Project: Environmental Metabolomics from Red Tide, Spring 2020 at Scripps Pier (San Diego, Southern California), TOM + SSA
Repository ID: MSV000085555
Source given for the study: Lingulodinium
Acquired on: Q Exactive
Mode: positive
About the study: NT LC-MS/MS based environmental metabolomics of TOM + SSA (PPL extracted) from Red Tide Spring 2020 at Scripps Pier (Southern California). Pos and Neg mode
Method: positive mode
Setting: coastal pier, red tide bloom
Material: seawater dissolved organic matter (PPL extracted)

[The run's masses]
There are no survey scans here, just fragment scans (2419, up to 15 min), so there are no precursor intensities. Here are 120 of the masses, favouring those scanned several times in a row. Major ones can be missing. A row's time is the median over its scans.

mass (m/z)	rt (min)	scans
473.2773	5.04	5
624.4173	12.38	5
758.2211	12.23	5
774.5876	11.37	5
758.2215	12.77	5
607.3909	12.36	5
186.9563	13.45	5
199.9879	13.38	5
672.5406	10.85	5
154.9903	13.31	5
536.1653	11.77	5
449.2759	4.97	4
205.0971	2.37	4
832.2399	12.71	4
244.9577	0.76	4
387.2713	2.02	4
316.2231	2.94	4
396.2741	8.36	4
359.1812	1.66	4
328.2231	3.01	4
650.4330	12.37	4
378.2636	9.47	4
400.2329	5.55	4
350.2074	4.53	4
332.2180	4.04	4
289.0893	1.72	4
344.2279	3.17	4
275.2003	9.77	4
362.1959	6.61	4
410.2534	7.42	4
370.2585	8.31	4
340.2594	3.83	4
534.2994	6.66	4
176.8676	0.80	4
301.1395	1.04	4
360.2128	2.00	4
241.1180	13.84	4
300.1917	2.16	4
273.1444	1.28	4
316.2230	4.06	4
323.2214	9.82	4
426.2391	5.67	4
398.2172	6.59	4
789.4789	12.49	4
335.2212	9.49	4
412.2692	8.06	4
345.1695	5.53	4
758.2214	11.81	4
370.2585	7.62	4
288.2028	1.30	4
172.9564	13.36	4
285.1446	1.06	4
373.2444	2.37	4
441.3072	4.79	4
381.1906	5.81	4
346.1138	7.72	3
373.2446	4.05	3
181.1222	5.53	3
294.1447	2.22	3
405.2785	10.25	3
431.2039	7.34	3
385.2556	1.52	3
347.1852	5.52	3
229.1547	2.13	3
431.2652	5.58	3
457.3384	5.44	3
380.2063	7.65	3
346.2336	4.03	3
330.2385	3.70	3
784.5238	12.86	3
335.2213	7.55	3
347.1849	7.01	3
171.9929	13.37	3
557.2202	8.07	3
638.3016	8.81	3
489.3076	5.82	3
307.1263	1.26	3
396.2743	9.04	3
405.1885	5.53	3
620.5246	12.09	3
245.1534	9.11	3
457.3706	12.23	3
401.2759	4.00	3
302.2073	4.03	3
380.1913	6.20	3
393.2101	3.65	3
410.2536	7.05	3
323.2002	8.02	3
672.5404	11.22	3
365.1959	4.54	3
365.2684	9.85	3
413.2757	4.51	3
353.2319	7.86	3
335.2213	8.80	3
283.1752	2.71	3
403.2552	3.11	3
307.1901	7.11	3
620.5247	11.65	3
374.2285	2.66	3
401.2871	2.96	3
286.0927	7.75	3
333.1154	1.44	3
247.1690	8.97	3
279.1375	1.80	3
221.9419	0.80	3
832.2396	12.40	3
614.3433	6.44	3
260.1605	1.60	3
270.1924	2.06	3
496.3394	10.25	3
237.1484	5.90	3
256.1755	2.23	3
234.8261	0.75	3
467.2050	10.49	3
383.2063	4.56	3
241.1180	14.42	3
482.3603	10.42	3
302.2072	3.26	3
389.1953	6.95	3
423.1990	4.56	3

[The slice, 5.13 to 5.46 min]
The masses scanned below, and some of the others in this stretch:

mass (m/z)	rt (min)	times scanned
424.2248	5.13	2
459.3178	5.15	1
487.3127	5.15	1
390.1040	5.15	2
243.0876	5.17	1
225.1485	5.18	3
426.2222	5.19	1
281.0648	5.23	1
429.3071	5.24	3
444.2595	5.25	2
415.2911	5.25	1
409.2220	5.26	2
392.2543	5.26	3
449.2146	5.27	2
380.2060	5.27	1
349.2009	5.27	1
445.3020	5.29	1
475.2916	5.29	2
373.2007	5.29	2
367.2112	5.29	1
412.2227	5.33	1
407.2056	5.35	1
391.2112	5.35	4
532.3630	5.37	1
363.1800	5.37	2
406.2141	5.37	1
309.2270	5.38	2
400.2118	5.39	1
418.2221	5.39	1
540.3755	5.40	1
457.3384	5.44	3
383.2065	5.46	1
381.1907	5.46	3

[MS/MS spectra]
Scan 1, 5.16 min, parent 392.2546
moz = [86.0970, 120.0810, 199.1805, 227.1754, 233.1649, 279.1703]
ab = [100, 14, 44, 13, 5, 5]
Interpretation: [M+H]+ of C21H33N3O4; a weak lead is Leu-Leu-Phe, CC(C)CC(N)C(=O)NC(CC(C)C)C(=O)NC(Cc1ccccc1)C(=O)O or something close to it. Confidence 0.52. Class: Polypeptides.
Structure candidates for C21H33N3O4 [M+H]+, most likely first:
21% Leu-Leu-Phe, CC(C)CC(N)C(=O)NC(CC(C)C)C(=O)NC(Cc1ccccc1)C(=O)O
5% Ile-Leu-Phe, CCC(C)C(N)C(=O)NC(CC(C)C)C(=O)NC(Cc1ccccc1)C(=O)O
5% Leu-Ile-Phe, CCC(C)C(NC(=O)C(N)CC(C)C)C(=O)NC(Cc1ccccc1)C(=O)O
4% Ile-Ile-Phe, CCC(C)C(N)C(=O)NC(C(=O)NC(Cc1ccccc1)C(=O)O)C(C)CC
65% other
Peak assignments:
m/z 86.0970 C5H12N+
m/z 120.0810 C8H10N+
m/z 199.1805 C11H23N2O+
m/z 227.1754 C12H23N2O2+
m/z 233.1649 C14H21N2O+
m/z 279.1703 C15H23N2O3+

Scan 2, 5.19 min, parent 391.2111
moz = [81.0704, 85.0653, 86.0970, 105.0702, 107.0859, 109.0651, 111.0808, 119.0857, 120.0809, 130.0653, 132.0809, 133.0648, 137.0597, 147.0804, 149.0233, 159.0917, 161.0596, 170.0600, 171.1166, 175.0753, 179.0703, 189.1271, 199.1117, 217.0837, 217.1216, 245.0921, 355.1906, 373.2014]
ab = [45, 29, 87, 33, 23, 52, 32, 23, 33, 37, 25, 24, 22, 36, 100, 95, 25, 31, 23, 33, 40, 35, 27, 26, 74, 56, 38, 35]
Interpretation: Mass differences fit H2O to 373.2014, 2 H2O to 355.1906. By mass alone: 171.1166 C13H15+, 159.0917 C10H11N2+, 132.0809 C9H10N+, 130.0653 C9H8N+, 120.0809 C8H10N+, 119.0857 C9H11+, 111.0808 C7H11O+, 109.0651 C7H9O+, 107.0859 C8H11+, 105.0702 C8H9+, 86.0970 C5H12N+, 85.0653 C5H9O+, 81.0704 C6H9+.

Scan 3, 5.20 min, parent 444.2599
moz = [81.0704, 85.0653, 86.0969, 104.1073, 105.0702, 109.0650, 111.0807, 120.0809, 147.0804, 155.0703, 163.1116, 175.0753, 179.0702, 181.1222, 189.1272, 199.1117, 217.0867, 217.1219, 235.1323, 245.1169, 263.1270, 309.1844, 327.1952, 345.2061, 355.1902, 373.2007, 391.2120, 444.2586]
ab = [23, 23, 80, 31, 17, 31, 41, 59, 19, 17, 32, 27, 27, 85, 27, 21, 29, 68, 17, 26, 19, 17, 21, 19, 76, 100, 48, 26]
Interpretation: By mass alone: 163.1116 C11H15O+, 155.0703 C8H11O3+, 120.0809 C8H10N+, 111.0807 C7H11O+, 109.0650 C7H9O+, 105.0702 C8H9+, 104.1073 C5H14NO+, 86.0969 C5H12N+, 85.0653 C5H9O+, 81.0704 C6H9+. Ranked ion formulas (unconfirmed): C22H38NO8+, score 0.32.

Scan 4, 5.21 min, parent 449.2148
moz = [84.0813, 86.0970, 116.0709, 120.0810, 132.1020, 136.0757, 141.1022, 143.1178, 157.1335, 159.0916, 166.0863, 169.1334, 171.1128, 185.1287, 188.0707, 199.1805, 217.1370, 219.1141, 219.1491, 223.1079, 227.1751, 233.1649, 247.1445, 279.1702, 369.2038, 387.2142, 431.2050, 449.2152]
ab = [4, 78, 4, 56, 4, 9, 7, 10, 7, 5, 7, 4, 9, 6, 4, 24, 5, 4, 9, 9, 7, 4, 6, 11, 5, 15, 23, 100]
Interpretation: Mass differences fit H2O to 431.2050. By mass alone: 171.1128 C8H15N2O2+, 169.1334 C9H17N2O+, 159.0916 C10H11N2+, 157.1335 C8H17N2O+, 143.1178 C7H15N2O+, 141.1022 C7H13N2O+, 136.0757 C8H10NO+, 132.1020 C6H14NO2+, 120.0810 C8H10N+, 86.0970 C5H12N+, 84.0813 C5H10N+. Ranked ion formulas (unconfirmed): C20H29N6O6+, score 0.15.

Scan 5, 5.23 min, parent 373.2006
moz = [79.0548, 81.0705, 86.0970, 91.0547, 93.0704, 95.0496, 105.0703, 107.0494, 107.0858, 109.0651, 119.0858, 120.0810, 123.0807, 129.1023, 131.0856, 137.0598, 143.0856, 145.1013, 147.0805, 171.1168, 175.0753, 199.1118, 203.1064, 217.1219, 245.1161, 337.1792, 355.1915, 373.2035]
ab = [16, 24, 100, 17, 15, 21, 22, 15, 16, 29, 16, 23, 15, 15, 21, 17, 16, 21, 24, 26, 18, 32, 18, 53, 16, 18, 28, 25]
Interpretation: Mass differences fit H2O to 355.1915, 2 H2O to 337.1792. By mass alone: 171.1168 C13H15+, 145.1013 C11H13+, 143.0856 C11H11+, 131.0856 C10H11+, 129.1023 C6H13N2O+, 123.0807 C8H11O+, 120.0810 C8H10N+, 119.0858 C9H11+, 109.0651 C7H9O+, 107.0858 C8H11+, 107.0494 C7H7O+, 105.0703 C8H9+, 95.0496 C6H7O+, 93.0704 C7H9+, 91.0547 C7H7+, 86.0970 C5H12N+, 79.0548 C6H7+.

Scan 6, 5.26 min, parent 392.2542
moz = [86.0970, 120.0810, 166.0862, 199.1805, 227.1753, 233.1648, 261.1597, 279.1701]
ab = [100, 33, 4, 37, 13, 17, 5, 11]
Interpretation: C21H34N3O4+; most likely C21H33N3O4 as [M+H]+. No structure assigned. Confidence 1.00.
Structure candidates for C21H33N3O4 [M+H]+, most likely first:
14% Leu-Leu-Phe, CC(C)CC(N)C(=O)NC(CC(C)C)C(=O)NC(Cc1ccccc1)C(=O)O
5% Ile-Leu-Phe, CCC(C)C(N)C(=O)NC(CC(C)C)C(=O)NC(Cc1ccccc1)C(=O)O
4% Ile-Ile-Phe, CCC(C)C(N)C(=O)NC(C(=O)NC(Cc1ccccc1)C(=O)O)C(C)CC
3% Leu-Ile-Phe, CCC(C)C(NC(=O)C(N)CC(C)C)C(=O)NC(Cc1ccccc1)C(=O)O
74% other
Peak assignments:
m/z 86.0970 C5H12N+
m/z 120.0810 C8H10N+
m/z 166.0862 C9H12NO2+
m/z 199.1805 C11H23N2O+
m/z 227.1753 C12H23N2O2+
m/z 233.1648 C14H21N2O+
m/z 261.1597 C15H21N2O2+
m/z 279.1701 C15H23N2O3+

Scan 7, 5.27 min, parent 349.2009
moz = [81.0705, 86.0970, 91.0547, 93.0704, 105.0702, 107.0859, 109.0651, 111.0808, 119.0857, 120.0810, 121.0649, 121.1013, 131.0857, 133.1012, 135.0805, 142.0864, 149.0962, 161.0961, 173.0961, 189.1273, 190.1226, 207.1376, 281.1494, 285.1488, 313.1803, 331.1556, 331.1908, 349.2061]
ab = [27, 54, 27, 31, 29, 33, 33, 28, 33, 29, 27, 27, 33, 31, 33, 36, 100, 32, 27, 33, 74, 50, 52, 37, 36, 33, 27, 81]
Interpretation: Mass differences fit H2O to 331.1908, 2 H2O to 313.1803. By mass alone: 149.0962 C10H13O+, 142.0864 C7H12NO2+, 135.0805 C9H11O+, 133.1012 C10H13+, 131.0857 C10H11+, 121.1013 C9H13+, 121.0649 C8H9O+, 120.0810 C8H10N+, 119.0857 C9H11+, 111.0808 C7H11O+, 109.0651 C7H9O+, 107.0859 C8H11+, 105.0702 C8H9+, 93.0704 C7H9+, 91.0547 C7H7+, 86.0970 C5H12N+, 81.0705 C6H9+.

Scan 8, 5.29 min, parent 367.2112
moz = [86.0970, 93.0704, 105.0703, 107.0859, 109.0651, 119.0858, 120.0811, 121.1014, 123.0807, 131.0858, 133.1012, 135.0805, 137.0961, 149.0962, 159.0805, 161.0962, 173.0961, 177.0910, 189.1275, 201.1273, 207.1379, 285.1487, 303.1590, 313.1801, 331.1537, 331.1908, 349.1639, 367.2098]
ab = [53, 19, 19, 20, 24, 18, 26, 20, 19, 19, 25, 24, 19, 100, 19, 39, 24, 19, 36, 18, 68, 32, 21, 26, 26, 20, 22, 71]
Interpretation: Mass differences fit 2 H2O to 331.1908, 3 H2O to 313.1801. By mass alone: 149.0962 C10H13O+, 137.0961 C9H13O+, 135.0805 C9H11O+, 133.1012 C10H13+, 131.0858 C10H11+, 123.0807 C8H11O+, 121.1014 C9H13+, 120.0811 C8H10N+, 119.0858 C9H11+, 109.0651 C7H9O+, 107.0859 C8H11+, 105.0703 C8H9+, 93.0704 C7H9+, 86.0970 C5H12N+.

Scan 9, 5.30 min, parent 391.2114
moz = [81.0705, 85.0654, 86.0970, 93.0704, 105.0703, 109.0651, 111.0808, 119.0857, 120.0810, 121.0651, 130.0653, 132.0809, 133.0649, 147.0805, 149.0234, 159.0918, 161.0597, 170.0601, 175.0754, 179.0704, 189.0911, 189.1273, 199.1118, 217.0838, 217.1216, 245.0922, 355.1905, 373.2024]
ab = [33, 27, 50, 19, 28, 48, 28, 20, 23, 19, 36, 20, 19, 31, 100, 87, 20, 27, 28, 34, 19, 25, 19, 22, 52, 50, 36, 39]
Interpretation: Mass differences fit H2O to 373.2024, 2 H2O to 355.1905. By mass alone: 159.0918 C10H11N2+, 132.0809 C9H10N+, 130.0653 C9H8N+, 121.0651 C8H9O+, 120.0810 C8H10N+, 119.0857 C9H11+, 111.0808 C7H11O+, 109.0651 C7H9O+, 105.0703 C8H9+, 93.0704 C7H9+, 86.0970 C5H12N+, 85.0654 C5H9O+, 81.0705 C6H9+.

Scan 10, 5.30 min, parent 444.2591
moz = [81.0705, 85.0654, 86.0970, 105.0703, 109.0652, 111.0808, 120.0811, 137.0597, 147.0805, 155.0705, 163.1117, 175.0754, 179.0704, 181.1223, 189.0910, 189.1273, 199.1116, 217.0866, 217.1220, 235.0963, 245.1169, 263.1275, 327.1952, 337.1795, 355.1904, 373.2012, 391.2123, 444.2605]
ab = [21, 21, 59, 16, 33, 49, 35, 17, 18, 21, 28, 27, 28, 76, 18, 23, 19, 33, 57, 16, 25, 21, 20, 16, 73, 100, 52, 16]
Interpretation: Ranked ion formulas (unconfirmed): C22H38NO8+, score 0.88. Under C22H38NO8+: fragment formulas: 391.2123 C22H31O6+, 373.2012 C22H29O5+, 355.1904 C22H27O4+, 327.1952 C21H27O3+, 235.0963 C13H15O4+, 217.1220 C14H17O2+, 217.0866 C13H13O3+, 199.1116 C14H15O+, 189.1273 C13H17O+, 189.0910 C12H13O2+, 181.1223 C11H17O2+, 179.0704 C10H11O3+, 175.0754 C11H11O2+, 163.1117 C11H15O+, 155.0705 C8H11O3+, 147.0805 C10H11O+, 137.0597 C8H9O2+, 111.0808 C7H11O+, 109.0652 C7H9O+, 105.0703 C8H9+, 85.0654 C5H9O+, 81.0705 C6H9+.

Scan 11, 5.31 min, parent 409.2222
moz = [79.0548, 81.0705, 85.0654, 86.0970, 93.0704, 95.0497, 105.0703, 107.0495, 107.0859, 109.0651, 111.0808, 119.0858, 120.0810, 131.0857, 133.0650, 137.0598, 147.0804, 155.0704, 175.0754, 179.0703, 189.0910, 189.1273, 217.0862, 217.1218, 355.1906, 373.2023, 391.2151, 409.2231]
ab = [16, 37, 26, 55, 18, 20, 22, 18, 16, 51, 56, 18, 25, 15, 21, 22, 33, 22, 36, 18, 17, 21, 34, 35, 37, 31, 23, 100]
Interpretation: Mass differences fit 2 H2O to 373.2023, 3 H2O to 355.1906. By mass alone: 155.0704 C8H11O3+, 131.0857 C10H11+, 120.0810 C8H10N+, 119.0858 C9H11+, 111.0808 C7H11O+, 109.0651 C7H9O+, 107.0859 C8H11+, 107.0495 C7H7O+, 105.0703 C8H9+, 95.0497 C6H7O+, 93.0704 C7H9+, 86.0970 C5H12N+, 85.0654 C5H9O+, 81.0705 C6H9+, 79.0548 C6H7+. Ranked ion formulas (unconfirmed): C23H29N4O3+, score 0.10.

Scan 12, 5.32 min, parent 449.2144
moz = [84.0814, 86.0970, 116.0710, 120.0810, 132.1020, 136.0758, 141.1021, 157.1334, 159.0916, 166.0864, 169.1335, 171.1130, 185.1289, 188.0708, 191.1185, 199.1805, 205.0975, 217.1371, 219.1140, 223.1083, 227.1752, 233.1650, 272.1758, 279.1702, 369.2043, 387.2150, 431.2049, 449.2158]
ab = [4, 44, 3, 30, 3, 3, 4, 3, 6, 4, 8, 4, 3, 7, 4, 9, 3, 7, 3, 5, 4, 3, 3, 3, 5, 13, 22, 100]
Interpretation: Mass differences fit H2O to 431.2049. By mass alone: 171.1130 C8H15N2O2+, 169.1335 C9H17N2O+, 159.0916 C10H11N2+, 157.1334 C8H17N2O+, 141.1021 C7H13N2O+, 136.0758 C8H10NO+, 132.1020 C6H14NO2+, 120.0810 C8H10N+, 116.0710 C5H10NO2+, 86.0970 C5H12N+, 84.0814 C5H10N+. Ranked ion formulas (unconfirmed): C20H29N6O6+, score 0.31.

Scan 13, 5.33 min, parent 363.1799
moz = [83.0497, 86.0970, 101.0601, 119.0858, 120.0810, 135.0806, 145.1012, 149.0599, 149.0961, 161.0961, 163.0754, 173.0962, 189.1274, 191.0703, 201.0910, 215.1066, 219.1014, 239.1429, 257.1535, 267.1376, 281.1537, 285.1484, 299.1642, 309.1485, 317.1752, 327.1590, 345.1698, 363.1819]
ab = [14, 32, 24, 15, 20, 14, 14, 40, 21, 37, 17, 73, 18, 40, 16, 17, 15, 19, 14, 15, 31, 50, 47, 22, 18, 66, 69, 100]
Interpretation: Mass differences fit H2O to 345.1698, 2 H2O to 327.1590, 3 H2O to 309.1485, CH2O2 + H2O to 299.1642. By mass alone: 149.0961 C10H13O+, 145.1012 C11H13+, 135.0806 C9H11O+, 120.0810 C8H10N+, 119.0858 C9H11+, 101.0601 C5H9O2+, 86.0970 C5H12N+, 83.0497 C5H7O+.

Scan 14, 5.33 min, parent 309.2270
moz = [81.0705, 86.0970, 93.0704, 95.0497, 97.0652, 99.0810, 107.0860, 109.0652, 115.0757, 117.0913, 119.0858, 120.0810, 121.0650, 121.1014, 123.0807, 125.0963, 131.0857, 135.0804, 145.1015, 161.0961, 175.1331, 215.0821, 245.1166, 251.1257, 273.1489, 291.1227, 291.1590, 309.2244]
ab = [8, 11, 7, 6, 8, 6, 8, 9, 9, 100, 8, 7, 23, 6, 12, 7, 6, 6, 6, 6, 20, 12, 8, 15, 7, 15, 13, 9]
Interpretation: By mass alone: 120.0810 C8H10N+, 117.0913 C6H13O2+, 109.0652 C7H9O+, 107.0860 C8H11+, 99.0810 C6H11O+, 97.0652 C6H9O+, 95.0497 C6H7O+, 93.0704 C7H9+, 86.0970 C5H12N+, 81.0705 C6H9+.

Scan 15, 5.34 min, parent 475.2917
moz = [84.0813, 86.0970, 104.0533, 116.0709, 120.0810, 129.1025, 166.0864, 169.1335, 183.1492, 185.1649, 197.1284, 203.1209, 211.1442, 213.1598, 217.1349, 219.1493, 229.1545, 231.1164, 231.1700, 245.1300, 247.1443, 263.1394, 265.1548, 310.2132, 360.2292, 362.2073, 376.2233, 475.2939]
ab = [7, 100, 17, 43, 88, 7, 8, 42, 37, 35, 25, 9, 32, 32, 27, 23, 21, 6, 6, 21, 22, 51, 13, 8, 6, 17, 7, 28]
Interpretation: Ion formula probably C25H39N4O5+. Confidence 0.59.
Peak assignments:
m/z 84.0813 C5H10N+
m/z 86.0970 C5H12N+
m/z 116.0709 C5H10NO2+
m/z 120.0810 C8H10N+
m/z 129.1025 C6H13N2O+
m/z 166.0864 C9H12NO2+
m/z 169.1335 C9H17N2O+
m/z 183.1492 C10H19N2O+
m/z 185.1649 C10H21N2O+
m/z 197.1284 C10H17N2O2+
m/z 211.1442 C11H19N2O2+
m/z 213.1598 C11H21N2O2+
m/z 219.1493 C13H19N2O+
m/z 229.1545 C11H21N2O3+
m/z 231.1164 C18H15+
m/z 231.1700 C11H23N2O3+
m/z 247.1443 C14H19N2O2+
m/z 263.1394 C14H19N2O3+
m/z 265.1548 C14H21N2O3+
m/z 310.2132 C16H28N3O3+
m/z 360.2292 C20H30N3O3+
m/z 362.2073 C19H28N3O4+
m/z 376.2233 C20H30N3O4+ loss of C5H9NO
m/z 475.2939 C25H39N4O5+ (precursor)

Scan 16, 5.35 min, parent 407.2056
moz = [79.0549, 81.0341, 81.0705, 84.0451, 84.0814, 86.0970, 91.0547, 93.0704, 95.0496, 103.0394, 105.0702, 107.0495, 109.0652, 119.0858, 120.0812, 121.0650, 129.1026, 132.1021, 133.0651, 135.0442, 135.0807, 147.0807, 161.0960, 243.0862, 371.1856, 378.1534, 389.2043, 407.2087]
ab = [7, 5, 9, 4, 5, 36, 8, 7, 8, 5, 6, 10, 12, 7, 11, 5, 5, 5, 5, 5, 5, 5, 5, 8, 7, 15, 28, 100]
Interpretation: Mass differences fit 2 H2O to 371.1856. By mass alone: 135.0807 C9H11O+, 132.1021 C6H14NO2+, 129.1026 C6H13N2O+, 121.0650 C8H9O+, 120.0812 C8H10N+, 119.0858 C9H11+, 109.0652 C7H9O+, 107.0495 C7H7O+, 105.0702 C8H9+, 103.0394 C4H7O3+, 95.0496 C6H7O+, 93.0704 C7H9+, 91.0547 C7H7+, 86.0970 C5H12N+, 84.0814 C5H10N+, 81.0341 C5H5O+.

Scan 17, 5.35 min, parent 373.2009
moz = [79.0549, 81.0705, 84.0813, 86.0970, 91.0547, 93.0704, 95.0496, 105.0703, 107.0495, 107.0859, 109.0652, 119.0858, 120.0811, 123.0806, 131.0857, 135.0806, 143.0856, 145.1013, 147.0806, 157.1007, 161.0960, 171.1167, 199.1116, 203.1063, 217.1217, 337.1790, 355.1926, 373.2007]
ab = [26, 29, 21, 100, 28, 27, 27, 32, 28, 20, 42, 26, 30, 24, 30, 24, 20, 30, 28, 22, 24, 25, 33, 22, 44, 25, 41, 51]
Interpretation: By mass alone: 171.1167 C13H15+, 145.1013 C11H13+, 143.0856 C11H11+, 135.0806 C9H11O+, 131.0857 C10H11+, 123.0806 C8H11O+, 120.0811 C8H10N+, 119.0858 C9H11+, 109.0652 C7H9O+, 107.0859 C8H11+, 107.0495 C7H7O+, 105.0703 C8H9+, 95.0496 C6H7O+, 93.0704 C7H9+, 91.0547 C7H7+, 86.0970 C5H12N+, 84.0813 C5H10N+, 81.0705 C6H9+. Ranked ion formulas (unconfirmed): C23H25N4O+, score 0.30.

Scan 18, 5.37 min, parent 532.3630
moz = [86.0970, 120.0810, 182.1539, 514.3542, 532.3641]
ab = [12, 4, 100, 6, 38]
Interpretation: Ion formula probably C31H50NO6+. Confidence 0.81.
Peak assignments:
m/z 86.0970 C5H12N+
m/z 120.0810 C8H10N+
m/z 182.1539 C11H20NO+
m/z 514.3542 C31H48NO5+ loss of H2O
m/z 532.3641 C31H50NO6+ (precursor)

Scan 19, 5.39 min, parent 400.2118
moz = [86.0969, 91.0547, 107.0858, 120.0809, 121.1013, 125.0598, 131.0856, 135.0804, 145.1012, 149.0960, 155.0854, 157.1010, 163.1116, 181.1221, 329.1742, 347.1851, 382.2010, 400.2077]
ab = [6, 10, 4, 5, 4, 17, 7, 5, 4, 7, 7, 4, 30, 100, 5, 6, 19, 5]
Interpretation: Ion formula C23H30NO5+; adduct and structure open. Confidence 0.94.
Peak assignments:
m/z 86.0969 C5H12N+
m/z 91.0547 C7H7+
m/z 107.0858 C8H11+
m/z 120.0809 C8H10N+
m/z 121.1013 C9H13+
m/z 125.0598 C7H9O2+
m/z 131.0856 C10H11+
m/z 135.0804 C9H11O+
m/z 145.1012 C11H13+
m/z 149.0960 C10H13O+
m/z 155.0854 C12H11+
m/z 157.1010 C12H13+
m/z 163.1116 C11H15O+
m/z 181.1221 C11H17O2+
m/z 329.1742 C20H25O4+ loss of C3H5NO
m/z 347.1851 C20H27O5+ loss of C3H3N
m/z 382.2010 C23H28NO4+ loss of H2O
m/z 400.2077 C23H30NO5+ (precursor)

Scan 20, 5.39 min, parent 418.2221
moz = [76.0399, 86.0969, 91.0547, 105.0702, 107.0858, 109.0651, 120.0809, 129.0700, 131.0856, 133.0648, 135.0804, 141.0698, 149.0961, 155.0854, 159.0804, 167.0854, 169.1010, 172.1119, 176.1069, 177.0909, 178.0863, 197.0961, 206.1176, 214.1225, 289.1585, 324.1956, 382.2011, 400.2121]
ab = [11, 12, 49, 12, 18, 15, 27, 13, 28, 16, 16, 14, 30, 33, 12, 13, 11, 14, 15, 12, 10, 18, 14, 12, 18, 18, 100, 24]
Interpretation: Ion formula C23H32NO6+; adduct and structure open. Confidence 0.99.
Peak assignments:
m/z 76.0399 C2H6NO2+
m/z 86.0969 C5H12N+
m/z 91.0547 C7H7+
m/z 105.0702 C8H9+
m/z 107.0858 C8H11+
m/z 109.0651 C7H9O+
m/z 120.0809 C8H10N+
m/z 129.0700 C10H9+
m/z 131.0856 C10H11+
m/z 133.0648 C9H9O+
m/z 135.0804 C9H11O+
m/z 141.0698 C11H9+
m/z 149.0961 C10H13O+
m/z 155.0854 C12H11+
m/z 159.0804 C11H11O+
m/z 167.0854 C13H11+
m/z 169.1010 C13H13+
m/z 172.1119 C12H14N+
m/z 176.1069 C11H14NO+
m/z 177.0909 C11H13O2+
m/z 178.0863 C10H12NO2+
m/z 197.0961 C14H13O+
m/z 206.1176 C12H16NO2+
m/z 214.1225 C14H16NO+
m/z 289.1585 C21H21O+
m/z 324.1956 C21H26NO2+ loss of C2H6O4
m/z 382.2011 C23H28NO4+ loss of 2 H2O
m/z 400.2121 C23H30NO5+ loss of H2O

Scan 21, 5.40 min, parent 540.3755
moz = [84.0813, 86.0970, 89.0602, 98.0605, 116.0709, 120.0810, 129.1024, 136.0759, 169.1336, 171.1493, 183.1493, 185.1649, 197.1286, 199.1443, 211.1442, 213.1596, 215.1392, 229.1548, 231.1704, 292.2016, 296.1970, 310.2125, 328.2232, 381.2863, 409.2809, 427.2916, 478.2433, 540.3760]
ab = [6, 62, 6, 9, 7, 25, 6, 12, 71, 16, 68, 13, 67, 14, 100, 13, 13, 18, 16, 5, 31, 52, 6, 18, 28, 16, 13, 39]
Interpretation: C27H50N5O6+; most likely C27H49N5O6 as [M+H]+. No structure assigned. Confidence 0.96. Class: Polypeptides.
Peak assignments:
m/z 84.0813 C5H10N+
m/z 86.0970 C5H12N+
m/z 98.0605 C5H8NO+
m/z 116.0709 C5H10NO2+
m/z 120.0810 C8H10N+
m/z 129.1024 C6H13N2O+
m/z 136.0759 C8H10NO+
m/z 169.1336 C9H17N2O+
m/z 171.1493 C9H19N2O+
m/z 183.1493 C10H19N2O+
m/z 185.1649 C10H21N2O+
m/z 197.1286 C10H17N2O2+
m/z 199.1443 C10H19N2O2+
m/z 211.1442 C11H19N2O2+
m/z 213.1596 C11H21N2O2+
m/z 215.1392 C10H19N2O3+
m/z 229.1548 C11H21N2O3+
m/z 231.1704 C11H23N2O3+
m/z 292.2016 C16H26N3O2+
m/z 296.1970 C15H26N3O3+
m/z 310.2125 C16H28N3O3+
m/z 328.2232 C16H30N3O4+
m/z 381.2863 C20H37N4O3+
m/z 409.2809 C21H37N4O4+
m/z 427.2916 C21H39N4O5+
m/z 540.3760 C27H50N5O6+ (precursor)

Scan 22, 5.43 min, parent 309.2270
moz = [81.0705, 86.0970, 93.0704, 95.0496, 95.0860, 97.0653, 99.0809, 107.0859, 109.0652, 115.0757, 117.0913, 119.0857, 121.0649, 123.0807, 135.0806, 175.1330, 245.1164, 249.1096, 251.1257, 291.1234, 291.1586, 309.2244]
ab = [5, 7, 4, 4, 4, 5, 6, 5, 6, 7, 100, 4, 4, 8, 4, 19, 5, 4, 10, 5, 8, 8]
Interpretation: C15H33O6+; most likely C15H32O6 as [M+H]+. No structure assigned. Confidence 0.95.
Structure candidates for C15H32O6 [M+H]+, most likely first:
9% OCCCOCCCOCCCOCCCOCCCO
5% PPG (5), CC(O)COC(C)COC(C)COC(C)COC(C)CO
86% other
Peak assignments:
m/z 81.0705 C6H9+
m/z 93.0704 C7H9+
m/z 95.0496 C6H7O+
m/z 95.0860 C7H11+
m/z 97.0653 C6H9O+
m/z 99.0809 C6H11O+
m/z 107.0859 C8H11+
m/z 109.0652 C7H9O+
m/z 115.0757 C6H11O2+
m/z 117.0913 C6H13O2+
m/z 119.0857 C9H11+
m/z 121.0649 C8H9O+
m/z 123.0807 C8H11O+
m/z 135.0806 C9H11O+
m/z 175.1330 C9H19O3+
m/z 309.2244 C15H33O6+ (precursor)

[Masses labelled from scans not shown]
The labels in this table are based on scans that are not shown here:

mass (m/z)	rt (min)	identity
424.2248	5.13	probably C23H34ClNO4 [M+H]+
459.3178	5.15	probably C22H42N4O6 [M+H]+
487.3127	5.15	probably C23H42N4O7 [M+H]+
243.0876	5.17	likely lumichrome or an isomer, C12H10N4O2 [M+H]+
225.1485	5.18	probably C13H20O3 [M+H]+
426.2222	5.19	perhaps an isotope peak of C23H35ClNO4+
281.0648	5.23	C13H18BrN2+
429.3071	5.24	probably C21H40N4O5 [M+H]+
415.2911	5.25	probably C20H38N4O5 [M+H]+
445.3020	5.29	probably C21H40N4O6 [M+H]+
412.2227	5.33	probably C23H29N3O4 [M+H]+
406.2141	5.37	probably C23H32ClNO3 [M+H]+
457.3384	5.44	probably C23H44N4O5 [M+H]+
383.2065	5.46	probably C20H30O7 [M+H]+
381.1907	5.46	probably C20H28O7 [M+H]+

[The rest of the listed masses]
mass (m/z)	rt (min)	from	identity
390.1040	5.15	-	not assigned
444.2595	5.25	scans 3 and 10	not assigned
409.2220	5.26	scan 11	not assigned
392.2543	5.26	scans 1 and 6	tentatively Leu-Leu-Phe or an isomer, C21H33N3O4 [M+H]+
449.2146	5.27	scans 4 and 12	not assigned
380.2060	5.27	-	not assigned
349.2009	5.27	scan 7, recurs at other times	not assigned (perhaps background, or a peak's tail)
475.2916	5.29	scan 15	tentatively C25H39N4O5+
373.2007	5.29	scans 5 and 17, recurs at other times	not assigned (perhaps background, or a peak's tail)
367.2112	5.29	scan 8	not assigned
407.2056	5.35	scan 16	not assigned
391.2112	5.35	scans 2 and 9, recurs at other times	not assigned (perhaps background, or a peak's tail)
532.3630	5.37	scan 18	tentatively C31H50NO6+
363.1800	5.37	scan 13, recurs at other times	not assigned (perhaps background, or a peak's tail)
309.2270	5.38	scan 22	probably C15H32O6 [M+H]+
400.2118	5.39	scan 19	C23H30NO5+
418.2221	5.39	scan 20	C23H32NO6+
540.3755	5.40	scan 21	probably C27H49N5O6 [M+H]+